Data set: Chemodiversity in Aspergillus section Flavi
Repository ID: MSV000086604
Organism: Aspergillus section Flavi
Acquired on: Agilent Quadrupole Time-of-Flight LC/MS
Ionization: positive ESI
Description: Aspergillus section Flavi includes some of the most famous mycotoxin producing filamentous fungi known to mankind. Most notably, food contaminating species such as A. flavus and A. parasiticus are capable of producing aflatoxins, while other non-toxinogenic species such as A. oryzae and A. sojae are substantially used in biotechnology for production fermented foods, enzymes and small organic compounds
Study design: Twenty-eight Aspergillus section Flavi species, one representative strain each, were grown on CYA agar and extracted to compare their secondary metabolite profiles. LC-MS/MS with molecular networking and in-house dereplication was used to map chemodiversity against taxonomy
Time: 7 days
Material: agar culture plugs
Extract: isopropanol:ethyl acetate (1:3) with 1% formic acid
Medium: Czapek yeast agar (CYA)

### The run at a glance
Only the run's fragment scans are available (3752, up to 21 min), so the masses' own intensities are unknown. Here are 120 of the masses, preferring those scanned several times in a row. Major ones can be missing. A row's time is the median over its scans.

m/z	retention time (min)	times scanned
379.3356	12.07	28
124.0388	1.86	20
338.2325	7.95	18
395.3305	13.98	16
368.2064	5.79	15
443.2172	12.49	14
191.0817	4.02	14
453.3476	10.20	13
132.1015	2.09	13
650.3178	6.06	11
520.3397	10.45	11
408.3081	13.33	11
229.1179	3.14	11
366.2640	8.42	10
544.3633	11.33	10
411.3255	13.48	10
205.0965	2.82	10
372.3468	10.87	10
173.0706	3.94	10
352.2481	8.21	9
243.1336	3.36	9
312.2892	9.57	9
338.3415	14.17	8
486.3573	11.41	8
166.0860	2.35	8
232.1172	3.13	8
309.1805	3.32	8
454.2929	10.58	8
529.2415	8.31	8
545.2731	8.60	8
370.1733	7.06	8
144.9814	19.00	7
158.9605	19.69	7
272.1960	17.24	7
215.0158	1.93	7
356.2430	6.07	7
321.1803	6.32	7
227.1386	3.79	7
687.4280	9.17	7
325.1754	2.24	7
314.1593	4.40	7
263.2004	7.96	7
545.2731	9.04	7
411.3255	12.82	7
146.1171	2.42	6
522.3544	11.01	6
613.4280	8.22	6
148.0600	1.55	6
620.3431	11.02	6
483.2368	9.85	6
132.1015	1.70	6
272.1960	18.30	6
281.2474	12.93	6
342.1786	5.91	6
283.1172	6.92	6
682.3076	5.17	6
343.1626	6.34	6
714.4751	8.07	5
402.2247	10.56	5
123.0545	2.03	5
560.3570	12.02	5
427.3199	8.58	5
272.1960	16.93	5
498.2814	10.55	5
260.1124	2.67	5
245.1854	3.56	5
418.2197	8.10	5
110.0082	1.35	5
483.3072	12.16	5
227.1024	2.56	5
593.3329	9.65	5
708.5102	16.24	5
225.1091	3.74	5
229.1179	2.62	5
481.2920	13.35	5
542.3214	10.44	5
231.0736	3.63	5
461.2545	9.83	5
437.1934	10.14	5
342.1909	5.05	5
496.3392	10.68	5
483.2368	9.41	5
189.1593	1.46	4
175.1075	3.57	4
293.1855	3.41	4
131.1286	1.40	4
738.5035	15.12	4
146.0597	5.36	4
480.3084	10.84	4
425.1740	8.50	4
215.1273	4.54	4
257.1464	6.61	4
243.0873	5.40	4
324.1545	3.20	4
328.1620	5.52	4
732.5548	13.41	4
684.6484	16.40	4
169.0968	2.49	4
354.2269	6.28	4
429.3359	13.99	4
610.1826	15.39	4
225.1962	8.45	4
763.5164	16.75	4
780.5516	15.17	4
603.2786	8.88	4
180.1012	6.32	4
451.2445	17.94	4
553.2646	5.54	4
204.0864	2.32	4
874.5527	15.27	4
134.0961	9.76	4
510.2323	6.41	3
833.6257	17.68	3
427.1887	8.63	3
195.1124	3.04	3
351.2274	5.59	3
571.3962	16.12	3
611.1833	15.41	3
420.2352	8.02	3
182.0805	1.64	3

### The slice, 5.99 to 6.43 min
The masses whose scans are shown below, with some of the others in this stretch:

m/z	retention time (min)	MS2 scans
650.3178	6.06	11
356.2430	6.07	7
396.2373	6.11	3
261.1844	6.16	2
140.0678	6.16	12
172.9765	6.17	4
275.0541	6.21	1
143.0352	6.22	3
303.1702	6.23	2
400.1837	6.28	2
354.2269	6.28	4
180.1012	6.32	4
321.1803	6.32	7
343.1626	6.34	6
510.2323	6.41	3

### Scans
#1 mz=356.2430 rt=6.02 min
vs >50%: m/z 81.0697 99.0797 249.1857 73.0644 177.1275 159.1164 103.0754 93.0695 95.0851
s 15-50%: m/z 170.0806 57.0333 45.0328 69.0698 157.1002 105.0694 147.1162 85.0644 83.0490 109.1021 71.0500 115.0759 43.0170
Ion C19H34NO5+, likely [M+H]+ of C19H33NO5; structure open.
Annotated peaks:
  m/z 43.0170 C2H3O+
  m/z 45.0328 C2H5O+
  m/z 57.0333 C3H5O+
  m/z 69.0698 C5H9+
  m/z 73.0644 C4H9O+
  m/z 81.0697 C6H9+
  m/z 83.0490 C5H7O+
  m/z 85.0644 C5H9O+
  m/z 93.0695 C7H9+
  m/z 95.0851 C7H11+
  m/z 99.0797 C6H11O+
  m/z 103.0754 C5H11O2+
  m/z 105.0694 C8H9+
  m/z 115.0759 C6H11O2+
  m/z 147.1162 C11H15+
  m/z 157.1002 C12H13+
  m/z 159.1164 C12H15+
  m/z 170.0806 C8H12NO3+
  m/z 177.1275 C12H17O+
  m/z 249.1857 C16H25O2+

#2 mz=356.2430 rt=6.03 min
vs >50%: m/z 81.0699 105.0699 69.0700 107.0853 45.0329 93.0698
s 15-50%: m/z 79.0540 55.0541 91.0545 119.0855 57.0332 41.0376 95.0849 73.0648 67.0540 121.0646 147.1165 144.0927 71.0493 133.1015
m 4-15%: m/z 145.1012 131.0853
Composition C19H34NO5+; not identified further.
Annotated peaks:
  m/z 41.0376 C3H5+
  m/z 45.0329 C2H5O+
  m/z 55.0541 C4H7+
  m/z 57.0332 C3H5O+
  m/z 67.0540 C5H7+
  m/z 69.0700 C5H9+
  m/z 71.0493 C4H7O+
  m/z 73.0648 C4H9O+
  m/z 79.0540 C6H7+
  m/z 81.0699 C6H9+
  m/z 91.0545 C7H7+
  m/z 93.0698 C7H9+
  m/z 95.0849 C7H11+
  m/z 105.0699 C8H9+
  m/z 107.0853 C8H11+
  m/z 119.0855 C9H11+
  m/z 121.0646 C8H9O+
  m/z 131.0853 C10H11+
  m/z 133.1015 C10H13+
  m/z 144.0927 C11H12+•
  m/z 145.1012 C11H13+
  m/z 147.1165 C11H15+

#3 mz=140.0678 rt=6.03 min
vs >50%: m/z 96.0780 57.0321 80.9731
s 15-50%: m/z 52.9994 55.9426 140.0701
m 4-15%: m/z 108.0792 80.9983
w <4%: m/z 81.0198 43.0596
Composition C5H11NNaO2+; not identified further. This scan alone may not settle the call.

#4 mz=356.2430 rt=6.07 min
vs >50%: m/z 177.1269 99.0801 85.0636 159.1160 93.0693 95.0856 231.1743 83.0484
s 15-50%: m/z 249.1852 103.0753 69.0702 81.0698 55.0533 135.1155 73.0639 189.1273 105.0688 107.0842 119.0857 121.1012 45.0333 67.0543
Ion C19H34NO5+, likely [M+H]+ of C19H33NO5; structure open.
Annotated peaks:
  m/z 45.0333 C2H5O+
  m/z 55.0533 C4H7+
  m/z 67.0543 C5H7+
  m/z 69.0702 C5H9+
  m/z 73.0639 C4H9O+
  m/z 81.0698 C6H9+
  m/z 83.0484 C5H7O+
  m/z 85.0636 C5H9O+
  m/z 93.0693 C7H9+
  m/z 95.0856 C7H11+
  m/z 99.0801 C6H11O+
  m/z 103.0753 C5H11O2+
  m/z 105.0688 C8H9+
  m/z 119.0857 C9H11+
  m/z 121.1012 C9H13+
  m/z 135.1155 C10H15+
  m/z 159.1160 C12H15+
  m/z 177.1269 C12H17O+
  m/z 189.1273 C13H17O+
  m/z 231.1743 C16H23O+
  m/z 249.1852 C16H25O2+

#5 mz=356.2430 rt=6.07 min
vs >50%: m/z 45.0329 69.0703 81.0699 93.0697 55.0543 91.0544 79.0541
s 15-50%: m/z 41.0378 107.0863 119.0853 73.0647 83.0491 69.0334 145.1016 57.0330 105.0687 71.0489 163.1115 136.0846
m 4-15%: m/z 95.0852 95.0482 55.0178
Composition C19H34NO5+; not identified further.
Annotated peaks:
  m/z 41.0378 C3H5+
  m/z 45.0329 C2H5O+
  m/z 55.0178 C3H3O+
  m/z 55.0543 C4H7+
  m/z 57.0330 C3H5O+
  m/z 69.0334 C4H5O+
  m/z 69.0703 C5H9+
  m/z 71.0489 C4H7O+
  m/z 73.0647 C4H9O+
  m/z 79.0541 C6H7+
  m/z 81.0699 C6H9+
  m/z 83.0491 C5H7O+
  m/z 91.0544 C7H7+
  m/z 93.0697 C7H9+
  m/z 95.0482 C6H7O+
  m/z 95.0852 C7H11+
  m/z 105.0687 C8H9+
  m/z 119.0853 C9H11+
  m/z 145.1016 C11H13+
  m/z 163.1115 C11H15O+

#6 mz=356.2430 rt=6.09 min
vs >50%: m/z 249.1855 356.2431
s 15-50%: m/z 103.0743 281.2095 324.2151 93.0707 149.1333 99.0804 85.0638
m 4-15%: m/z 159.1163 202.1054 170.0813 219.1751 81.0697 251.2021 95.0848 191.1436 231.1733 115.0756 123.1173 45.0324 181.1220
Ion formula probably C19H34NO5+.
Annotated peaks:
  m/z 45.0324 C2H5O+
  m/z 81.0697 C6H9+
  m/z 85.0638 C5H9O+
  m/z 95.0848 C7H11+
  m/z 99.0804 C6H11O+
  m/z 103.0743 C5H11O2+
  m/z 115.0756 C6H11O2+
  m/z 123.1173 C9H15+
  m/z 159.1163 C12H15+
  m/z 170.0813 C8H12NO3+
  m/z 181.1220 C11H17O2+
  m/z 191.1436 C13H19O+
  m/z 231.1733 C16H23O+
  m/z 249.1855 C16H25O2+
  m/z 281.2095 C17H29O3+
  m/z 324.2151 C18H30NO4+
  m/z 356.2431 C19H34NO5+ (precursor)

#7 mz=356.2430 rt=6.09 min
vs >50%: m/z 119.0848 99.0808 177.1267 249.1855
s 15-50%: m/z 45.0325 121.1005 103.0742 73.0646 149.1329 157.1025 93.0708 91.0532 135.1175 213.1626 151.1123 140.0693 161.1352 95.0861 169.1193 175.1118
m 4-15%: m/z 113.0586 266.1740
Ion formula probably C19H34NO5+.
Annotated peaks:
  m/z 45.0325 C2H5O+
  m/z 73.0646 C4H9O+
  m/z 91.0532 C7H7+
  m/z 95.0861 C7H11+
  m/z 99.0808 C6H11O+
  m/z 103.0742 C5H11O2+
  m/z 113.0586 C6H9O2+
  m/z 119.0848 C9H11+
  m/z 121.1005 C9H13+
  m/z 149.1329 C11H17+
  m/z 151.1123 C10H15O+
  m/z 175.1118 C12H15O+
  m/z 177.1267 C12H17O+
  m/z 213.1626 C16H21+
  m/z 249.1855 C16H25O2+
  m/z 266.1740 C15H24NO3+

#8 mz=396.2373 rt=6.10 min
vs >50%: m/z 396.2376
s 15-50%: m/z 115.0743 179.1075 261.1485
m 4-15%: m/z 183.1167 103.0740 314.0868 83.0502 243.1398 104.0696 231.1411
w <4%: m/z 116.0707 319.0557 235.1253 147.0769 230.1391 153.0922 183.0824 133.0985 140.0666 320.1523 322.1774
Small ions: 116.0707 C5H10NO2+, 104.0696 C4H10NO2+.

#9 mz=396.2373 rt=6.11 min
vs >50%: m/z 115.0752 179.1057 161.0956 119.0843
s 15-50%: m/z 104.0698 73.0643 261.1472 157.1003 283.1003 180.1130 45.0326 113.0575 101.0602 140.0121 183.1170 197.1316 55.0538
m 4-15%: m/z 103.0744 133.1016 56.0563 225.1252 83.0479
Ion formula probably C21H34NO6+.
Annotated peaks:
  m/z 45.0326 C2H5O+
  m/z 55.0538 C4H7+
  m/z 73.0643 C4H9O+
  m/z 101.0602 C5H9O2+
  m/z 103.0744 C5H11O2+
  m/z 115.0752 C6H11O2+
  m/z 119.0843 C9H11+
  m/z 133.1016 C10H13+
  m/z 157.1003 C12H13+
  m/z 161.0956 C11H13O+
  m/z 179.1057 C11H15O2+
  m/z 180.1130 C11H16O2+•
  m/z 183.1170 C14H15+
  m/z 197.1316 C15H17+
  m/z 261.1472 C16H21O3+

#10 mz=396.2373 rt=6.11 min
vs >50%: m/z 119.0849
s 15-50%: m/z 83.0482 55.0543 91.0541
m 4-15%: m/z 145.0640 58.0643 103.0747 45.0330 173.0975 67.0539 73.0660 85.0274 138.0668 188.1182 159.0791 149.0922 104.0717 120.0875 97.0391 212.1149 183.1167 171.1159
Ion formula probably C21H34NO6+.
Chance of each structure for C21H30O6 [M+NH4]+:
  CC=C(C)C(=O)OC1C2C(CC(C)C3C(OC)CC(=O)C13C)OC(=O)C2C 0.15
  something else 0.85
Annotated peaks:
  m/z 45.0330 C2H5O+
  m/z 55.0543 C4H7+
  m/z 67.0539 C5H7+
  m/z 83.0482 C5H7O+
  m/z 85.0274 C4H5O2+
  m/z 91.0541 C7H7+
  m/z 103.0747 C5H11O2+
  m/z 119.0849 C9H11+
  m/z 145.0640 C10H9O+
  m/z 159.0791 C11H11O+
  m/z 171.1159 C13H15+
  m/z 183.1167 C14H15+

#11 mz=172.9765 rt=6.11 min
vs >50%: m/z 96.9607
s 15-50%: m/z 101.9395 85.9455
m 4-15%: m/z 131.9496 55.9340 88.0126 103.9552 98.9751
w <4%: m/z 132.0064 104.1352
Likely inorganic or metal-containing ion.

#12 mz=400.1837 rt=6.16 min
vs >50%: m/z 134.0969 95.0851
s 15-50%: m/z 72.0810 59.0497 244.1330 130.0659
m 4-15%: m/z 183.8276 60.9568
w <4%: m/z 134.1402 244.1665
Ion formula probably C19H27N3NaO5+. This scan alone may not settle the call.
Annotated peaks:
  m/z 59.0497 C3H7O+
  m/z 72.0810 C4H10N+
  m/z 95.0851 C7H11+
  m/z 134.0969 C9H12N+
  m/z 244.1330 C15H18NO2+

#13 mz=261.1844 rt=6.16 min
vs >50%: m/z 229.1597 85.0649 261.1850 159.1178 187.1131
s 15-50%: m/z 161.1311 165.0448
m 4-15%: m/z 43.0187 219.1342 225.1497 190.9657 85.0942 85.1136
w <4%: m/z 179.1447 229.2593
Ion formula probably C17H25O2+. This scan alone may not settle the call.

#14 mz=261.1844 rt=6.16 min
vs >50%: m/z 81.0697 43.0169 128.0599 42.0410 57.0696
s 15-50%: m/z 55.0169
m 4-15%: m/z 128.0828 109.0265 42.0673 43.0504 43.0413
Tentatively falcarindiol, C=CC(O)C#CC#CC(O)C=CCCCCCCC or a related isomer (C17H24O2, [M+H]+).
Annotated peaks:
  m/z 43.0169 C2H3O+
  m/z 55.0169 C3H3O+
  m/z 57.0696 C4H9+
  m/z 81.0697 C6H9+

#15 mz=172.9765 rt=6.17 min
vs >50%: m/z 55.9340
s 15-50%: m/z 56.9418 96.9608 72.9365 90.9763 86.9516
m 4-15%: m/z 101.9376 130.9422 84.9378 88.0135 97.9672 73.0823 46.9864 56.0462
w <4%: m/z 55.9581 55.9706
Likely inorganic or metal-containing ion.

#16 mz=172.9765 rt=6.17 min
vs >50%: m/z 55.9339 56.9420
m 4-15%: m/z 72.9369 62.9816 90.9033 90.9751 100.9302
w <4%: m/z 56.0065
Likely inorganic or metal-containing ion.

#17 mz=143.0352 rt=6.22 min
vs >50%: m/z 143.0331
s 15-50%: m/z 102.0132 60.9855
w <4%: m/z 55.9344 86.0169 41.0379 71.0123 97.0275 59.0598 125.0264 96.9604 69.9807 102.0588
Small ions: 71.0123 C3H3O2+, 41.0379 C3H5+.

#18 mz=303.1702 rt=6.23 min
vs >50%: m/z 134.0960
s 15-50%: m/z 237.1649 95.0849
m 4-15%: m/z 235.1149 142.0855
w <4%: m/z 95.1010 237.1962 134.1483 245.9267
Ion formula probably C17H23N2O3+.
Annotated peaks:
  m/z 95.0849 C7H11+
  m/z 134.0960 C9H12N+
  m/z 142.0855 C7H12NO2+

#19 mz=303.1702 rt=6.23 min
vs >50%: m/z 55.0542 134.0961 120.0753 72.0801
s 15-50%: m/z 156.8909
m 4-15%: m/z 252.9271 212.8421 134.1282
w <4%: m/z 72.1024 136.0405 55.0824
Ion formula probably C17H23N2O3+.
Annotated peaks:
  m/z 55.0542 C4H7+
  m/z 72.0801 C4H10N+
  m/z 134.0961 C9H12N+

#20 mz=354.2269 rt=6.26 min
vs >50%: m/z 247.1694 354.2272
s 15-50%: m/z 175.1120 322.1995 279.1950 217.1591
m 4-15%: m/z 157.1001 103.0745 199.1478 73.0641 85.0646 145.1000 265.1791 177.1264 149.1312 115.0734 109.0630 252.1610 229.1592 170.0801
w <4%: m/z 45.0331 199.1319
Ion formula probably C19H32NO5+.
Annotated peaks:
  m/z 73.0641 C4H9O+
  m/z 85.0646 C5H9O+
  m/z 103.0745 C5H11O2+
  m/z 145.1000 C11H13+
  m/z 149.1312 C11H17+
  m/z 157.1001 C12H13+
  m/z 170.0801 C8H12NO3+
  m/z 175.1120 C12H15O+
  m/z 177.1264 C12H17O+
  m/z 217.1591 C15H21O+
  m/z 229.1592 C16H21O+
  m/z 247.1694 C16H23O2+
  m/z 265.1791 C16H25O3+
  m/z 279.1950 C17H27O3+
  m/z 322.1995 C18H28NO4+
  m/z 354.2272 C19H32NO5+ (precursor)

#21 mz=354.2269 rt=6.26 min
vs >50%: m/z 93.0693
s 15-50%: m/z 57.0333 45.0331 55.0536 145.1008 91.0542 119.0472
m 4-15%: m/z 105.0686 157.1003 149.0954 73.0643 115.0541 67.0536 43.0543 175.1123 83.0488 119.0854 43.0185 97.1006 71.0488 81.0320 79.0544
Ion formula probably C19H32NO5+.
Annotated peaks:
  m/z 43.0185 C2H3O+
  m/z 43.0543 C3H7+
  m/z 45.0331 C2H5O+
  m/z 55.0536 C4H7+
  m/z 57.0333 C3H5O+
  m/z 67.0536 C5H7+
  m/z 71.0488 C4H7O+
  m/z 73.0643 C4H9O+
  m/z 79.0544 C6H7+
  m/z 83.0488 C5H7O+
  m/z 91.0542 C7H7+
  m/z 93.0693 C7H9+
  m/z 97.1006 C7H13+
  m/z 105.0686 C8H9+
  m/z 115.0541 C9H7+
  m/z 119.0854 C9H11+
  m/z 145.1008 C11H13+
  m/z 149.0954 C10H13O+
  m/z 157.1003 C12H13+

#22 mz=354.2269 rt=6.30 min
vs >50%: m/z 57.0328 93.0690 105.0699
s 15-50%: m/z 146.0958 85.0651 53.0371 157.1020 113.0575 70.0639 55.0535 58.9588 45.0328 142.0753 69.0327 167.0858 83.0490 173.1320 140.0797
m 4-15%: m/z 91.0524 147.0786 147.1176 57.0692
Composition C19H32NO5+; not identified further.
Annotated peaks:
  m/z 45.0328 C2H5O+
  m/z 55.0535 C4H7+
  m/z 57.0328 C3H5O+
  m/z 57.0692 C4H9+
  m/z 69.0327 C4H5O+
  m/z 83.0490 C5H7O+
  m/z 85.0651 C5H9O+
  m/z 93.0690 C7H9+
  m/z 105.0699 C8H9+
  m/z 167.0858 C13H11+
  m/z 173.1320 C13H17+

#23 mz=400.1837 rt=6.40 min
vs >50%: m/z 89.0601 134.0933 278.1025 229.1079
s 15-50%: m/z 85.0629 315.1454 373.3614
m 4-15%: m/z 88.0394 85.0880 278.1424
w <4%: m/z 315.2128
Small ions: 89.0601 C4H9O2+, 88.0394 C3H6NO2+. Commonly read as 89.0601 (polyethylene glycol unit), though other structures fit.

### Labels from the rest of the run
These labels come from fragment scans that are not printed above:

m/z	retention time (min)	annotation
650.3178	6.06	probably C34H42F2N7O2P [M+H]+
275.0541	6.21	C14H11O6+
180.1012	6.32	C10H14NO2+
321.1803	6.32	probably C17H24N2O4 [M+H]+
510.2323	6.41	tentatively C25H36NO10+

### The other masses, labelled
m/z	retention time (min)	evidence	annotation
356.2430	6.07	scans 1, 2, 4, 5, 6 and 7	probably C19H33NO5 [M+H]+
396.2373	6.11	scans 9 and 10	tentatively C21H34NO6+
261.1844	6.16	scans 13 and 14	tentatively falcarindiol or an isomer, C17H24O2 [M+H]+
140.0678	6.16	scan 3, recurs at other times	probably C5H11NNaO2+ (perhaps background, or a peak's tail)
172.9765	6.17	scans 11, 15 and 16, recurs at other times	probably an inorganic or metal-containing ion (perhaps background, or a peak's tail)
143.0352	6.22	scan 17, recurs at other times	not assigned (perhaps background, or a peak's tail)
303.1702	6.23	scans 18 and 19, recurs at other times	tentatively C17H23N2O3+ (perhaps background, or a peak's tail)
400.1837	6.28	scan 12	tentatively C19H27N3NaO5+
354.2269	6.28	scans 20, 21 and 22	tentatively C19H32NO5+
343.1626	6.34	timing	probably [M+Na]+ of the molecule that gives 321.1803 (C17H24N2O4)

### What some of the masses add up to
- At 6.32 min, 2 masses probably come from one molecule, C17H24N2O4: 321.1803 [M+H]+ and 343.1626 [M+Na]+.